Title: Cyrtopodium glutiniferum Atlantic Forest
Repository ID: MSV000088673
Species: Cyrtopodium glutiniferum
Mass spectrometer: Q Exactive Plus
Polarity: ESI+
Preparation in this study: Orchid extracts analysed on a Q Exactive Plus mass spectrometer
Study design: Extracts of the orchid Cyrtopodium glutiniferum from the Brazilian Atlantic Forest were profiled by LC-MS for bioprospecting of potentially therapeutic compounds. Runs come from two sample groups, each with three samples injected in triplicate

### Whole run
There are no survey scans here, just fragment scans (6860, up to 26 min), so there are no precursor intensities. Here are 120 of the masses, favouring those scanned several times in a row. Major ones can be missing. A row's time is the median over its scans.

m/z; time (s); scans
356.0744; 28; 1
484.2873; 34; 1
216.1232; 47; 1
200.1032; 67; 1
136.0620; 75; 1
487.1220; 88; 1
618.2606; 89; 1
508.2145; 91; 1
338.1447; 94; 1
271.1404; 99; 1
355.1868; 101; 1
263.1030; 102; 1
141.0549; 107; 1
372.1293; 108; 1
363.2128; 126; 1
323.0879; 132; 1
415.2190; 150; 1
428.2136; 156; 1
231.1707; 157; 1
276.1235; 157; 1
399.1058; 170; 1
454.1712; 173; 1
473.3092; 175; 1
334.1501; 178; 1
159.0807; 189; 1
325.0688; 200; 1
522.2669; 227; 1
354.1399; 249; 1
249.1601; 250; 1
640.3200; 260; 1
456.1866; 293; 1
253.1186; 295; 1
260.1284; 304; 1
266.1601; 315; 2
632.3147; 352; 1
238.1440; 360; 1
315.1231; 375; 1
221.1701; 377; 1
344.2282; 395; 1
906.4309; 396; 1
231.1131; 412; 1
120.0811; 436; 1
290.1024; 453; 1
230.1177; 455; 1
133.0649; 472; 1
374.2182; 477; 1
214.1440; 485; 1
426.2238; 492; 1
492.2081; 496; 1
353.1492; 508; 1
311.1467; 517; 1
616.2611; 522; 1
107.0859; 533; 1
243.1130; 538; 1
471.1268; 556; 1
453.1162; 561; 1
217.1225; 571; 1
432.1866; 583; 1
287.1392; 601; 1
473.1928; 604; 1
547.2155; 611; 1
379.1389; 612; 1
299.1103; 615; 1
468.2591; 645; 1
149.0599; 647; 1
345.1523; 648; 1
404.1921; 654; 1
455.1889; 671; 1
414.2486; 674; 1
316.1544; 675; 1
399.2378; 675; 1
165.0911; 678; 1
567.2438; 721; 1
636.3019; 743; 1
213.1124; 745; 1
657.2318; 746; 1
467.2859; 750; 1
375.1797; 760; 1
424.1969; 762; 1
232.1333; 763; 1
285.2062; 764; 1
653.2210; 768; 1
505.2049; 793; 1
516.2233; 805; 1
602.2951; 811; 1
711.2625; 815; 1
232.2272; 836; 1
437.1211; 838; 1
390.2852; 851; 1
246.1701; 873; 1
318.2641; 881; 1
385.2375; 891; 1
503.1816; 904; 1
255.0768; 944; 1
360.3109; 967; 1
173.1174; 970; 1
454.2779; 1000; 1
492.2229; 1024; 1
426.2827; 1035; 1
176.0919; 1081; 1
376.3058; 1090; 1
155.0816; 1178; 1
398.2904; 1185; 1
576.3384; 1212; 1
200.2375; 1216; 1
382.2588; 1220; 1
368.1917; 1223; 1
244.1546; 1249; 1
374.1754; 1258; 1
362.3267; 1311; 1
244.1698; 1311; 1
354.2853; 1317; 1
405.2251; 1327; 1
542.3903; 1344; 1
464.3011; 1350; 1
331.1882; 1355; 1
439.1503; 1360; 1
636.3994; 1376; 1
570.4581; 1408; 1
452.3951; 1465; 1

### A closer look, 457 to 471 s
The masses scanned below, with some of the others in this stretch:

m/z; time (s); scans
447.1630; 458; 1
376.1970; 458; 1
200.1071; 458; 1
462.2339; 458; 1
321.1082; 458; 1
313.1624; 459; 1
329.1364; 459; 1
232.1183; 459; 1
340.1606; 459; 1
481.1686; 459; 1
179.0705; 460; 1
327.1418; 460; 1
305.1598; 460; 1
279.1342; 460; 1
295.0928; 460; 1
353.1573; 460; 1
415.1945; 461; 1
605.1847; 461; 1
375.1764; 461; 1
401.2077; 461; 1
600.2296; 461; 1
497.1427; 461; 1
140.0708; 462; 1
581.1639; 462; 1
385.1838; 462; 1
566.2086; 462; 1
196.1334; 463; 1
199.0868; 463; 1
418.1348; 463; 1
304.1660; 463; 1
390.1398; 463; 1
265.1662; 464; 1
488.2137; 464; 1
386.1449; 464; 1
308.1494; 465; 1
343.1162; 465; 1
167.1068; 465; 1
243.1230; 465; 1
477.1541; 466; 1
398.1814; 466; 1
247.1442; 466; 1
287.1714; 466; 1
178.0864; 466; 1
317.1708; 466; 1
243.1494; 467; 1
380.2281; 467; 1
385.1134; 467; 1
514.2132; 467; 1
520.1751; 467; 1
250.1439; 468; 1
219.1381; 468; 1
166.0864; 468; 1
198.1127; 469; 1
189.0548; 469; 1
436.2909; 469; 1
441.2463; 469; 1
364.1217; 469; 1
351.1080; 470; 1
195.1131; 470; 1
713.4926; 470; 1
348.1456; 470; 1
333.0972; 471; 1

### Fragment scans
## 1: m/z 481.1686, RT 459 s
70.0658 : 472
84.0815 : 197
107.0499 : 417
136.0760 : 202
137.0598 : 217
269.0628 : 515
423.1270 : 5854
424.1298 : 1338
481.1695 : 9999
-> Best ion formula, uncertain: C21H30NaO11+.
Assigned peaks:
481.1695 C21H30NaO11+ (precursor)
423.1270 C18H24NaO10+ (C3H6O lost)
107.0499 C7H7O+

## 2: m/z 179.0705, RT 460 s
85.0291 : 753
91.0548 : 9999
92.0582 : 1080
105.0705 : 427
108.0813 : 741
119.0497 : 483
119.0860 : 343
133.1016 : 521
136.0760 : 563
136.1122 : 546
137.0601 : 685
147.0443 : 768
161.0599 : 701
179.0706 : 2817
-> Ion formula C10H11O3+; adduct and structure open.
Assigned peaks:
179.0706 C10H11O3+ (precursor)
161.0599 C10H9O2+ (H2O lost)
147.0443 C9H7O2+ (CH4O lost)
137.0601 C8H9O2+ (C2H2O lost)
119.0497 C8H7O+ (C2H4O2 lost)
105.0705 C8H9+ (C2H2O3 lost)
91.0548 C7H7+ (C3H4O3 lost)
85.0291 C4H5O2+ (C6H6O lost)

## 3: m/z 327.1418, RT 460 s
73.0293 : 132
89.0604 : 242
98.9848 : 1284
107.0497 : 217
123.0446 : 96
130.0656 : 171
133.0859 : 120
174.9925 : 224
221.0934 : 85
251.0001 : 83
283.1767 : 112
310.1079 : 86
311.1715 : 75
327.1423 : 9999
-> Ion C14H24NaO7+, likely [M+Na]+ of C14H24O7; structure open. This ion alone may not settle the call.
Assigned peaks:
327.1423 C14H24NaO7+ (precursor)
133.0859 C6H13O3+
123.0446 C7H7O2+
107.0497 C7H7O+
89.0604 C4H9O2+
73.0293 C3H5O2+

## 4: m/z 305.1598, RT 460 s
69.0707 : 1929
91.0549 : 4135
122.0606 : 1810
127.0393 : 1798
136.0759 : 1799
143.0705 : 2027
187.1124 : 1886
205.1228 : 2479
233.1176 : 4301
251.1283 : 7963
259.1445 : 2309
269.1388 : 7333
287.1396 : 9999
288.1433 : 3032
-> Appears at about the same time as scan 3, and together they fit one molecule, C14H24O7, as [M+Na]+ there and [M+H]+ here. From this scan alone: Neutral losses: 2 H2O to 269.1388, 3 H2O to 251.1283. By mass alone: 143.0705 C7H11O3+, 136.0759 C8H10NO+, 127.0393 C6H7O3+, 122.0606 C7H8NO+, 91.0549 C7H7+, 69.0707 C5H9+.

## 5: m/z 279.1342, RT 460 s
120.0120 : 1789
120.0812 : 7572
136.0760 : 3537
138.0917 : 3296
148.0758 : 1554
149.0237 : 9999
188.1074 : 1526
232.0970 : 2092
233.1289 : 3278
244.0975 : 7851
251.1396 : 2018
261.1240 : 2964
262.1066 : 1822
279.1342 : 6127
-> Best ion formula, uncertain: C14H19N2O4+.
Assigned peaks:
279.1342 C14H19N2O4+ (precursor)
261.1240 C14H17N2O3+ (H2O lost)
251.1396 C13H19N2O3+ (CO lost)
244.0975 C14H14NO3+ (H2O + NH3 lost)
233.1289 C13H17N2O2+ (CH2O2 lost)
232.0970 C13H14NO3+ (CH5NO lost)
188.1074 C12H14NO+ (C2H5NO3 lost)
149.0237 C8H5O3+
148.0758 C9H10NO+
138.0917 C8H12NO+
136.0760 C8H10NO+
120.0812 C8H10N+

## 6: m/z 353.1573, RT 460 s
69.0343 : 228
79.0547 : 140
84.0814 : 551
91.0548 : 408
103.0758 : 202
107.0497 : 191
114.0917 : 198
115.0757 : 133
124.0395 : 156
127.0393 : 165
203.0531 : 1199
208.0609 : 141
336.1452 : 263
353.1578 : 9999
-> By mass alone: 127.0393 C6H7O3+, 124.0395 C6H6NO2+, 115.0757 C6H11O2+, 114.0917 C6H12NO+, 107.0497 C7H7O+, 103.0758 C5H11O2+, 91.0548 C7H7+, 84.0814 C5H10N+, 79.0547 C6H7+, 69.0343 C4H5O+.

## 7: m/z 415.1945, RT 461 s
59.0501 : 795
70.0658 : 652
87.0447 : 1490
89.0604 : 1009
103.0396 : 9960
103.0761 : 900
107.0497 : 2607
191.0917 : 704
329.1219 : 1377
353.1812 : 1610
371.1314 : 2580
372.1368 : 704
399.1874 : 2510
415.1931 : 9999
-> By mass alone: 107.0497 C7H7O+, 103.0761 C5H11O2+, 103.0396 C4H7O3+, 89.0604 C4H9O2+, 87.0447 C4H7O2+, 70.0658 C4H8N+.

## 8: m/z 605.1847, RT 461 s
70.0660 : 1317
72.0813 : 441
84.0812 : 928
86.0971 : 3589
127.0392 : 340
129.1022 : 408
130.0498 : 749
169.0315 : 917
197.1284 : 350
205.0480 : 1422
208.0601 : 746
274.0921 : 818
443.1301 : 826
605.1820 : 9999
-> By mass alone: 127.0392 C6H7O3+, 86.0971 C5H12N+, 84.0812 C5H10N+, 72.0813 C4H10N+.

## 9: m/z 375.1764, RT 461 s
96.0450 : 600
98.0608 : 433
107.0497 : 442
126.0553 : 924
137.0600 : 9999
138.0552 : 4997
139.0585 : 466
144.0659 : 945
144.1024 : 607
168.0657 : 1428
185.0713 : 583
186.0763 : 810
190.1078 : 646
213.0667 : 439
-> Candidate ion formulas, none certain: C16H27N2O8+ 0.76. The first would be C16H26N2O8 as [M+H]+. Under C16H27N2O8+: assigned product ions: 190.1078 C8H16NO4+, 186.0763 C8H12NO4+, 185.0713 C11H9N2O+, 168.0657 C8H10NO3+, 144.1024 C7H14NO2+, 144.0659 C6H10NO3+, 138.0552 C7H8NO2+, 137.0600 C8H9O2+, 126.0553 C6H8NO2+, 107.0497 C7H7O+, 98.0608 C5H8NO+, 96.0450 C5H6NO+.

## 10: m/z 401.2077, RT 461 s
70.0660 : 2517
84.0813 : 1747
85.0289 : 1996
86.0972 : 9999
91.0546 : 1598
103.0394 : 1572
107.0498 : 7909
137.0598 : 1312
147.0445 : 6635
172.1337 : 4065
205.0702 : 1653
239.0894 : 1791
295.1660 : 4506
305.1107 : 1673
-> Ion C22H29N2O5+, likely [M+H]+ of C22H28N2O5; structure open.
Assigned peaks:
295.1660 C15H23N2O4+
172.1337 C9H18NO2+
147.0445 C9H7O2+
137.0598 C8H9O2+
107.0498 C7H7O+
103.0394 C4H7O3+
91.0546 C7H7+
86.0972 C5H12N+
85.0289 C4H5O2+
84.0813 C5H10N+
70.0660 C4H8N+

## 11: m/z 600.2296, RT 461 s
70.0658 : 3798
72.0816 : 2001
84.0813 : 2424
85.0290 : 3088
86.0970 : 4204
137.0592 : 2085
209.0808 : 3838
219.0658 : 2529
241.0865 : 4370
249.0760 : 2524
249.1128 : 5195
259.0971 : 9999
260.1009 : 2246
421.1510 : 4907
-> Ion formula C27H38NO14+; adduct and structure open.
Assigned peaks:
421.1510 C21H25O9+
259.0971 C15H15O4+
249.1128 C14H17O4+
249.0760 C13H13O5+
241.0865 C15H13O3+
219.0658 C12H11O4+
209.0808 C11H13O4+
85.0290 C4H5O2+

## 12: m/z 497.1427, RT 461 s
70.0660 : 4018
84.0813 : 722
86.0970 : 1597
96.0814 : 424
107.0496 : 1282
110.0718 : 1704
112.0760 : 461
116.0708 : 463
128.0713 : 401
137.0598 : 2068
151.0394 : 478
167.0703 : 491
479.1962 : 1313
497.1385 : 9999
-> By mass alone: 128.0713 C6H10NO2+, 116.0708 C5H10NO2+, 112.0760 C6H10NO+, 110.0718 C5H8N3+, 107.0496 C7H7O+, 96.0814 C6H10N+, 86.0970 C5H12N+, 84.0813 C5H10N+.

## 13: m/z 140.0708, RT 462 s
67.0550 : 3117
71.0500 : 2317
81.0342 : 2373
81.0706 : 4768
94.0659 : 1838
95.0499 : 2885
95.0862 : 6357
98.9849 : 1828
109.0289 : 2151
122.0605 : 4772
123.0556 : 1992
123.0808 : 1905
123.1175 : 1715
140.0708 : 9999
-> Ion formula C7H10NO2+; adduct and structure open.
Assigned peaks:
140.0708 C7H10NO2+ (precursor)
122.0605 C7H8NO+ (H2O lost)
109.0289 C6H5O2+ (CH5N lost)
95.0499 C6H7O+ (CH3NO lost)
94.0659 C6H8N+ (CH2O2 lost)
81.0706 C6H9+ (CHNO2 lost)
81.0342 C5H5O+ (C2H5NO lost)
71.0500 C4H7O+ (C3H3NO lost)
67.0550 C5H7+ (C2H3NO2 lost)

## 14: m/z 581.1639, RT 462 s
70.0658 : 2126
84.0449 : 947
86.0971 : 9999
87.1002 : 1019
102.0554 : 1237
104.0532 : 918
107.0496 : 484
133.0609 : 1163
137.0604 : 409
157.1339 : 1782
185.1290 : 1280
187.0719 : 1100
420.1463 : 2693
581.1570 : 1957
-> By mass alone: 157.1339 C8H17N2O+, 102.0554 C4H8NO2+, 86.0971 C5H12N+, 84.0449 C4H6NO+, 70.0658 C4H8N+.

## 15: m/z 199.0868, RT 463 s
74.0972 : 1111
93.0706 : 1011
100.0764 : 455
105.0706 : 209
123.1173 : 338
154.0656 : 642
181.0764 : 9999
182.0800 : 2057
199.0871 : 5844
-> Ion C12H11N2O+, likely [M+H]+ of C12H10N2O; structure open.
Structure candidates for C12H10N2O [M+H]+, most likely first:
18% OCc1nccc2c1[nH]c1ccccc12
9% 9H-pyrido[3,4-b]indol-3-ylmethanol, OCc1cc2c(cn1)[nH]c1ccccc12
73% something else
Assigned peaks:
199.0871 C12H11N2O+ (precursor)
181.0764 C12H9N2+ (H2O lost)
154.0656 C11H8N+ (CH3NO lost)

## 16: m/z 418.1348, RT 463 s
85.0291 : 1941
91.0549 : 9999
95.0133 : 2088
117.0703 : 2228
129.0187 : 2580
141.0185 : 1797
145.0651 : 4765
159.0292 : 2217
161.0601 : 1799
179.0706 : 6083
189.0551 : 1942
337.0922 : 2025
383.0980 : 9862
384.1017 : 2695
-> Ion C17H24NO11+, likely [M+NH4]+ of C17H20O11; structure open.
Assigned peaks:
383.0980 C17H19O10+ (H2O + NH3 lost)
337.0922 C16H17O8+
189.0551 C11H9O3+
179.0706 C10H11O3+
161.0601 C10H9O2+
159.0292 C6H7O5+
145.0651 C10H9O+
141.0185 C6H5O4+
129.0187 C5H5O4+
117.0703 C9H9+
95.0133 C5H3O2+
91.0549 C7H7+
85.0291 C4H5O2+

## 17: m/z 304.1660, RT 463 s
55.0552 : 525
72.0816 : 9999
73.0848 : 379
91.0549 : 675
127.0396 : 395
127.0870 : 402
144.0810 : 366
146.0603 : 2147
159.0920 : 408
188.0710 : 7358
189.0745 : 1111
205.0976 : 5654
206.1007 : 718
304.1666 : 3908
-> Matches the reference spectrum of Val-trp. Formula C16H21N3O3, ion [M+H]+, structure CC(C)C(N)C(=O)NC(Cc1c[nH]c2ccccc12)C(=O)O.
Assigned peaks:
304.1666 C16H22N3O3+ (precursor)
205.0976 C11H13N2O2+ from *NC(Cc1c[nH]c2ccccc12)C(=O)O
188.0710 C11H10NO2+ from *C(Cc1c[nH]c2ccccc12)C(=O)O
159.0920 C10H11N2+ tryptophan immonium
146.0603 C9H8NO+
144.0810 C10H10N+
127.0870 C6H11N2O+
72.0816 C4H10N+ valine immonium
55.0552 C4H7+

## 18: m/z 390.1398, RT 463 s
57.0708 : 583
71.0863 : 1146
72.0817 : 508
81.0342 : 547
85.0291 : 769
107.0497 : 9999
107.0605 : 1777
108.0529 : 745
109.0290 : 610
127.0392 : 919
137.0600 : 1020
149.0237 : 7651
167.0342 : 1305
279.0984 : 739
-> Ion C16H24NO10+, likely [M+NH4]+ of C16H20O10; structure open.
Structure candidates for C16H20O10 [M+NH4]+, most likely first:
14% O=C(O)CC(=O)OCC1OC(Oc2ccccc2CO)C(O)C(O)C1O (in silico)
86% something else
Assigned peaks:
167.0342 C8H7O4+
149.0237 C8H5O3+
137.0600 C8H9O2+
127.0392 C6H7O3+
109.0290 C6H5O2+
107.0497 C7H7O+
85.0291 C4H5O2+
81.0342 C5H5O+
71.0863 C5H11+
57.0708 C4H9+

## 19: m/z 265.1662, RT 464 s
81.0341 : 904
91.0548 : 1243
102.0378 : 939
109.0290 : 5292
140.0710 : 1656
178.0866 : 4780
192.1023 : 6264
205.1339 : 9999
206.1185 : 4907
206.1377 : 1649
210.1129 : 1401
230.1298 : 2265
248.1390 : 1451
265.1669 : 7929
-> Level 4: C13H20N4O2 | [M+H]+.
Assigned peaks:
265.1669 C13H21N4O2+ (precursor)
230.1298 C13H16N3O+ (H2O + NH3 lost)
210.1129 C9H14N4O2+•
206.1185 C12H16NO2+ (CH5N3 lost)
205.1339 C12H17N2O+ (CH4N2O lost)
192.1023 C11H14NO2+ (C2H7N3 lost)
178.0866 C10H12NO2+ (C3H9N3 lost)
140.0710 C7H10NO2+
109.0290 C6H5O2+
91.0548 C7H7+
81.0341 C5H5O+

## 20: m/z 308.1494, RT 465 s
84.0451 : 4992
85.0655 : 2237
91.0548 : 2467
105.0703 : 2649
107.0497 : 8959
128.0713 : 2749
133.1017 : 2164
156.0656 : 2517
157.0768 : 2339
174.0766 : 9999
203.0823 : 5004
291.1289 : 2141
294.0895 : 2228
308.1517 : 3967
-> Ion formula C16H22NO5+; adduct and structure open.
Assigned peaks:
308.1517 C16H22NO5+ (precursor)
174.0766 C7H12NO4+
156.0656 C7H10NO3+
133.1017 C10H13+
128.0713 C6H10NO2+
107.0497 C7H7O+
105.0703 C8H9+
91.0548 C7H7+
85.0655 C5H9O+
84.0451 C4H6NO+

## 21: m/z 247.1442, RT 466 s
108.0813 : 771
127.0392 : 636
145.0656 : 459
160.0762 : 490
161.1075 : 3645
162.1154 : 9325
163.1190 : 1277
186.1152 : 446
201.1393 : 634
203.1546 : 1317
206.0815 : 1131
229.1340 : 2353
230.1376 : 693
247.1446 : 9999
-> Ion formula C14H19N2O2+; adduct and structure open.
Assigned peaks:
247.1446 C14H19N2O2+ (precursor)
229.1340 C14H17N2O+ (H2O lost)
203.1546 C13H19N2+ (CO2 lost)
201.1393 C13H17N2+ (CH2O2 lost)
162.1154 C10H14N2+•
161.1075 C10H13N2+ (C4H6O2 lost)
160.0762 C10H10NO+ (C4H9NO lost)
145.0656 C10H9O+
108.0813 C7H10N+

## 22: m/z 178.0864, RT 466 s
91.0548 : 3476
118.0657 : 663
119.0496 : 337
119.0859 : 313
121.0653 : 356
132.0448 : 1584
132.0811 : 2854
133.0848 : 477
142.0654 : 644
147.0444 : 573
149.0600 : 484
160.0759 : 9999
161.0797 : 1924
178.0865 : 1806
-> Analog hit: N-Methylanthranilic Acid | CNc1ccccc1C(=O)O | [M+H]+ | delta +26.0157 | +C2H2. (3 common, 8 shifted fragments) Formula C10H11NO2, [M+H]+. Likely change: C2H2 more (two carbons and a double bond). The link is tentative.
Assigned peaks:
178.0865 C10H12NO2+ (precursor)
160.0759 C10H10NO+ (H2O lost)
142.0654 C10H8N+ (2 H2O lost)
132.0811 C9H10N+ (CH2O2 lost)
132.0448 C8H6NO+ (C2H6O lost)
121.0653 C8H9O+ (C2H3NO lost)
91.0548 C7H7+ (C3H5NO2 lost)

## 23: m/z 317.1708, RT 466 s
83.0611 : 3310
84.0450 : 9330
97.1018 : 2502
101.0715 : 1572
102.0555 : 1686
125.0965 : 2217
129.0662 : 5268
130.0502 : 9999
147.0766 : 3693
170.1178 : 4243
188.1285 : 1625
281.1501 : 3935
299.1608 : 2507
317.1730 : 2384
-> Ion C14H25N2O6+, likely [M+H]+ of C14H24N2O6; structure open. Likely class: Carboxylic acids and derivatives.
Structure candidates for C14H24N2O6 [M+H]+, most likely first:
20% NC(=O)CCC(NC(=O)CCCCCCCC(=O)O)C(=O)O (in silico)
80% something else
Assigned peaks:
317.1730 C14H25N2O6+ (precursor)
299.1608 C14H23N2O5+ (H2O lost)
281.1501 C14H21N2O4+ (2 H2O lost)
188.1285 C9H18NO3+
170.1178 C9H16NO2+
147.0766 C5H11N2O3+
130.0502 C5H8NO3+
129.0662 C5H9N2O2+
125.0965 C8H13O+
102.0555 C4H8NO2+
101.0715 C4H9N2O+
97.1018 C7H13+
84.0450 C4H6NO+
83.0611 C4H7N2+

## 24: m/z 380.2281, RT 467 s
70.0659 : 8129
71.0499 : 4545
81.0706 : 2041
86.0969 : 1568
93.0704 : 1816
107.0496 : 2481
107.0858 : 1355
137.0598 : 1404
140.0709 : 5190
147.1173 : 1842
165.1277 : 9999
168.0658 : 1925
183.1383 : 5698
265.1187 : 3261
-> Ion formula C17H34NO8+; adduct and structure open.
Assigned peaks:
183.1383 C11H19O2+
168.0658 C8H10NO3+
165.1277 C11H17O+
147.1173 C11H15+
137.0598 C8H9O2+
107.0858 C8H11+
107.0496 C7H7O+
93.0704 C7H9+
81.0706 C6H9+
71.0499 C4H7O+

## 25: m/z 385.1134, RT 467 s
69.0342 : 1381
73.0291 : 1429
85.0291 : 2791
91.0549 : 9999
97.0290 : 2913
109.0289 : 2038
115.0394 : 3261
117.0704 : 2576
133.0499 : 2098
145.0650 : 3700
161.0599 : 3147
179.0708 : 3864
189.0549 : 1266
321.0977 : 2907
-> Best ion formula, uncertain: C17H21O10+.
Assigned peaks:
321.0977 C16H17O7+ (CH2O2 + H2O lost)
189.0549 C11H9O3+
179.0708 C10H11O3+
161.0599 C10H9O2+
145.0650 C10H9O+
133.0499 C5H9O4+
117.0704 C9H9+
115.0394 C5H7O3+
109.0289 C6H5O2+
97.0290 C5H5O2+
91.0549 C7H7+
85.0291 C4H5O2+
73.0291 C3H5O2+
69.0342 C4H5O+

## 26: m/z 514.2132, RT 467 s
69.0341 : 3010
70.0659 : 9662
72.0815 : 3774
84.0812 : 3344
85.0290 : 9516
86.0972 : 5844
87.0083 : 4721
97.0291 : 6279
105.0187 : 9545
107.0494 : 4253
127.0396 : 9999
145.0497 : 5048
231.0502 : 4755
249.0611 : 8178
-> Ion formula C20H36NO14+; adduct and structure open.
Assigned peaks:
249.0611 C9H13O8+
231.0502 C9H11O7+
145.0497 C6H9O4+
127.0396 C6H7O3+
107.0494 C7H7O+
105.0187 C3H5O4+
97.0291 C5H5O2+
87.0083 C3H3O3+
85.0290 C4H5O2+
69.0341 C4H5O+

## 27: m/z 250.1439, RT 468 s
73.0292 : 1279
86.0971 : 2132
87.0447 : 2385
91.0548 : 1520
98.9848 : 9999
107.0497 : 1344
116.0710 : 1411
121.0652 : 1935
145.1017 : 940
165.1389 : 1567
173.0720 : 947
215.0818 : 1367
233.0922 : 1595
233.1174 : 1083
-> Best ion formula, uncertain: C14H20NO3+.

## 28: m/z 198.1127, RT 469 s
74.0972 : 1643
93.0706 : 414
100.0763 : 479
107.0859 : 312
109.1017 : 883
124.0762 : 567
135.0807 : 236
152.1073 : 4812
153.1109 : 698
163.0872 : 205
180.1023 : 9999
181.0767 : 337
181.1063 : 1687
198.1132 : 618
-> Ion C10H16NO3+, likely [M+H]+ of C10H15NO3; structure open.
Assigned peaks:
198.1132 C10H16NO3+ (precursor)
180.1023 C10H14NO2+ (H2O lost)
152.1073 C9H14NO+ (CH2O2 lost)
124.0762 C7H10NO+ (C3H6O2 lost)
109.1017 C8H13+ (C2H3NO3 lost)
100.0763 C5H10NO+ (C5H6O2 lost)
93.0706 C7H9+
74.0972 C4H12N+

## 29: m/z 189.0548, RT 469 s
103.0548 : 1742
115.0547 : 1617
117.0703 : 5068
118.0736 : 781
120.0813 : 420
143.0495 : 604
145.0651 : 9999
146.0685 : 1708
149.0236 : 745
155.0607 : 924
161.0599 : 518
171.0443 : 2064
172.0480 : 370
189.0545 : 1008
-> Ion formula C11H9O3+; adduct and structure open.
Assigned peaks:
189.0545 C11H9O3+ (precursor)
171.0443 C11H7O2+ (H2O lost)
161.0599 C10H9O2+ (CO lost)
149.0236 C8H5O3+ (C3H4 lost)
145.0651 C10H9O+ (CO2 lost)
143.0495 C10H7O+ (CH2O2 lost)
117.0703 C9H9+ (C2O3 lost)
115.0547 C9H7+ (C2H2O3 lost)
103.0548 C8H7+ (C3H2O3 lost)

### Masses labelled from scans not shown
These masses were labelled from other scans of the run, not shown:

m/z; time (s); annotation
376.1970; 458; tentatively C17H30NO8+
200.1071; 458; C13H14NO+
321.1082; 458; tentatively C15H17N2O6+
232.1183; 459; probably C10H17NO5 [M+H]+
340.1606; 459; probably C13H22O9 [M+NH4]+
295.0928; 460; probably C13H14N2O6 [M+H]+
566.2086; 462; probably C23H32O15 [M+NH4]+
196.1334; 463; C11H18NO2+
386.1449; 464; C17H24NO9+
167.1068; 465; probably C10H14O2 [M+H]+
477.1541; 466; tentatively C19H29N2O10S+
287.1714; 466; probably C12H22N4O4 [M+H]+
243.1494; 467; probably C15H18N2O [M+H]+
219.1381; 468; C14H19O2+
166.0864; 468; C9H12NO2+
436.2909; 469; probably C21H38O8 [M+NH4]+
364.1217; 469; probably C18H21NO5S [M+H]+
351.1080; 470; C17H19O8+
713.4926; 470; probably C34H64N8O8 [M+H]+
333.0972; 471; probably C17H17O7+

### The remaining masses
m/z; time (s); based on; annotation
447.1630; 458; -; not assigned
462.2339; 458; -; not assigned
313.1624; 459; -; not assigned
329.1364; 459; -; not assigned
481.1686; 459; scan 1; tentatively C21H30NaO11+
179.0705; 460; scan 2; C10H11O3+
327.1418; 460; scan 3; probably C14H24O7 [M+Na]+
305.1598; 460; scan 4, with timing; probably [M+H]+ of the molecule that gives 327.1418 (C14H24O7)
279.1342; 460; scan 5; tentatively C14H19N2O4+
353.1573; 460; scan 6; not assigned
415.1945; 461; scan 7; not assigned
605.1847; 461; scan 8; not assigned
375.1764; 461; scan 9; not assigned
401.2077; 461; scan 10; probably C22H28N2O5 [M+H]+
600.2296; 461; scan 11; C27H38NO14+
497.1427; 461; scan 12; not assigned
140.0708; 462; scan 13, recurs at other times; C7H10NO2+ (perhaps background, or a peak's tail)
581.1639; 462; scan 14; not assigned
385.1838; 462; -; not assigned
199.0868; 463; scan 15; probably C12H10N2O [M+H]+
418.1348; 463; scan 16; probably C17H20O11 [M+NH4]+
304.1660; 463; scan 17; putatively Val-trp, C16H21N3O3 [M+H]+
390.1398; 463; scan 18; probably C16H20O10 [M+NH4]+
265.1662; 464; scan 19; probably C13H20N4O2 [M+H]+
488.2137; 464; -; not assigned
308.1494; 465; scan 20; C16H22NO5+
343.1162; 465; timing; probably [M+K]+ of the molecule that gives 327.1418 (C14H24O7)
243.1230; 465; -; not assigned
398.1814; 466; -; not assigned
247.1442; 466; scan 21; C14H19N2O2+
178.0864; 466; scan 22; probably C10H11NO2 [M+H]+
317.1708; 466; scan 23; probably C14H24N2O6 [M+H]+
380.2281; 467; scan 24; C17H34NO8+
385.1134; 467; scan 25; tentatively C17H21O10+
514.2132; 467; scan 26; C20H36NO14+
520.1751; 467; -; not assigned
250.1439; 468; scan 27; tentatively C14H20NO3+
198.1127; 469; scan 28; probably C10H15NO3 [M+H]+
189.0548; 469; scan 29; C11H9O3+
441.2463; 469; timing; probably [M+Na]+ of the molecule that gives 436.2909 (C21H38O8)
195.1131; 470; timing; probably [M+NH4]+ of the molecule that gives 178.0864 (C10H11NO2)
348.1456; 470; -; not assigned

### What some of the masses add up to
- At 460 s, 3 masses probably come from one molecule, C14H24O7: 327.1418 [M+Na]+, 305.1598 [M+H]+ and 343.1162 [M+K]+.
- At 466 s, 2 masses probably come from one molecule, C10H11NO2: 178.0864 [M+H]+ and 195.1131 [M+NH4]+.
- At 469 s, 2 masses probably come from one molecule, C21H38O8: 436.2909 [M+NH4]+ and 441.2463 [M+Na]+.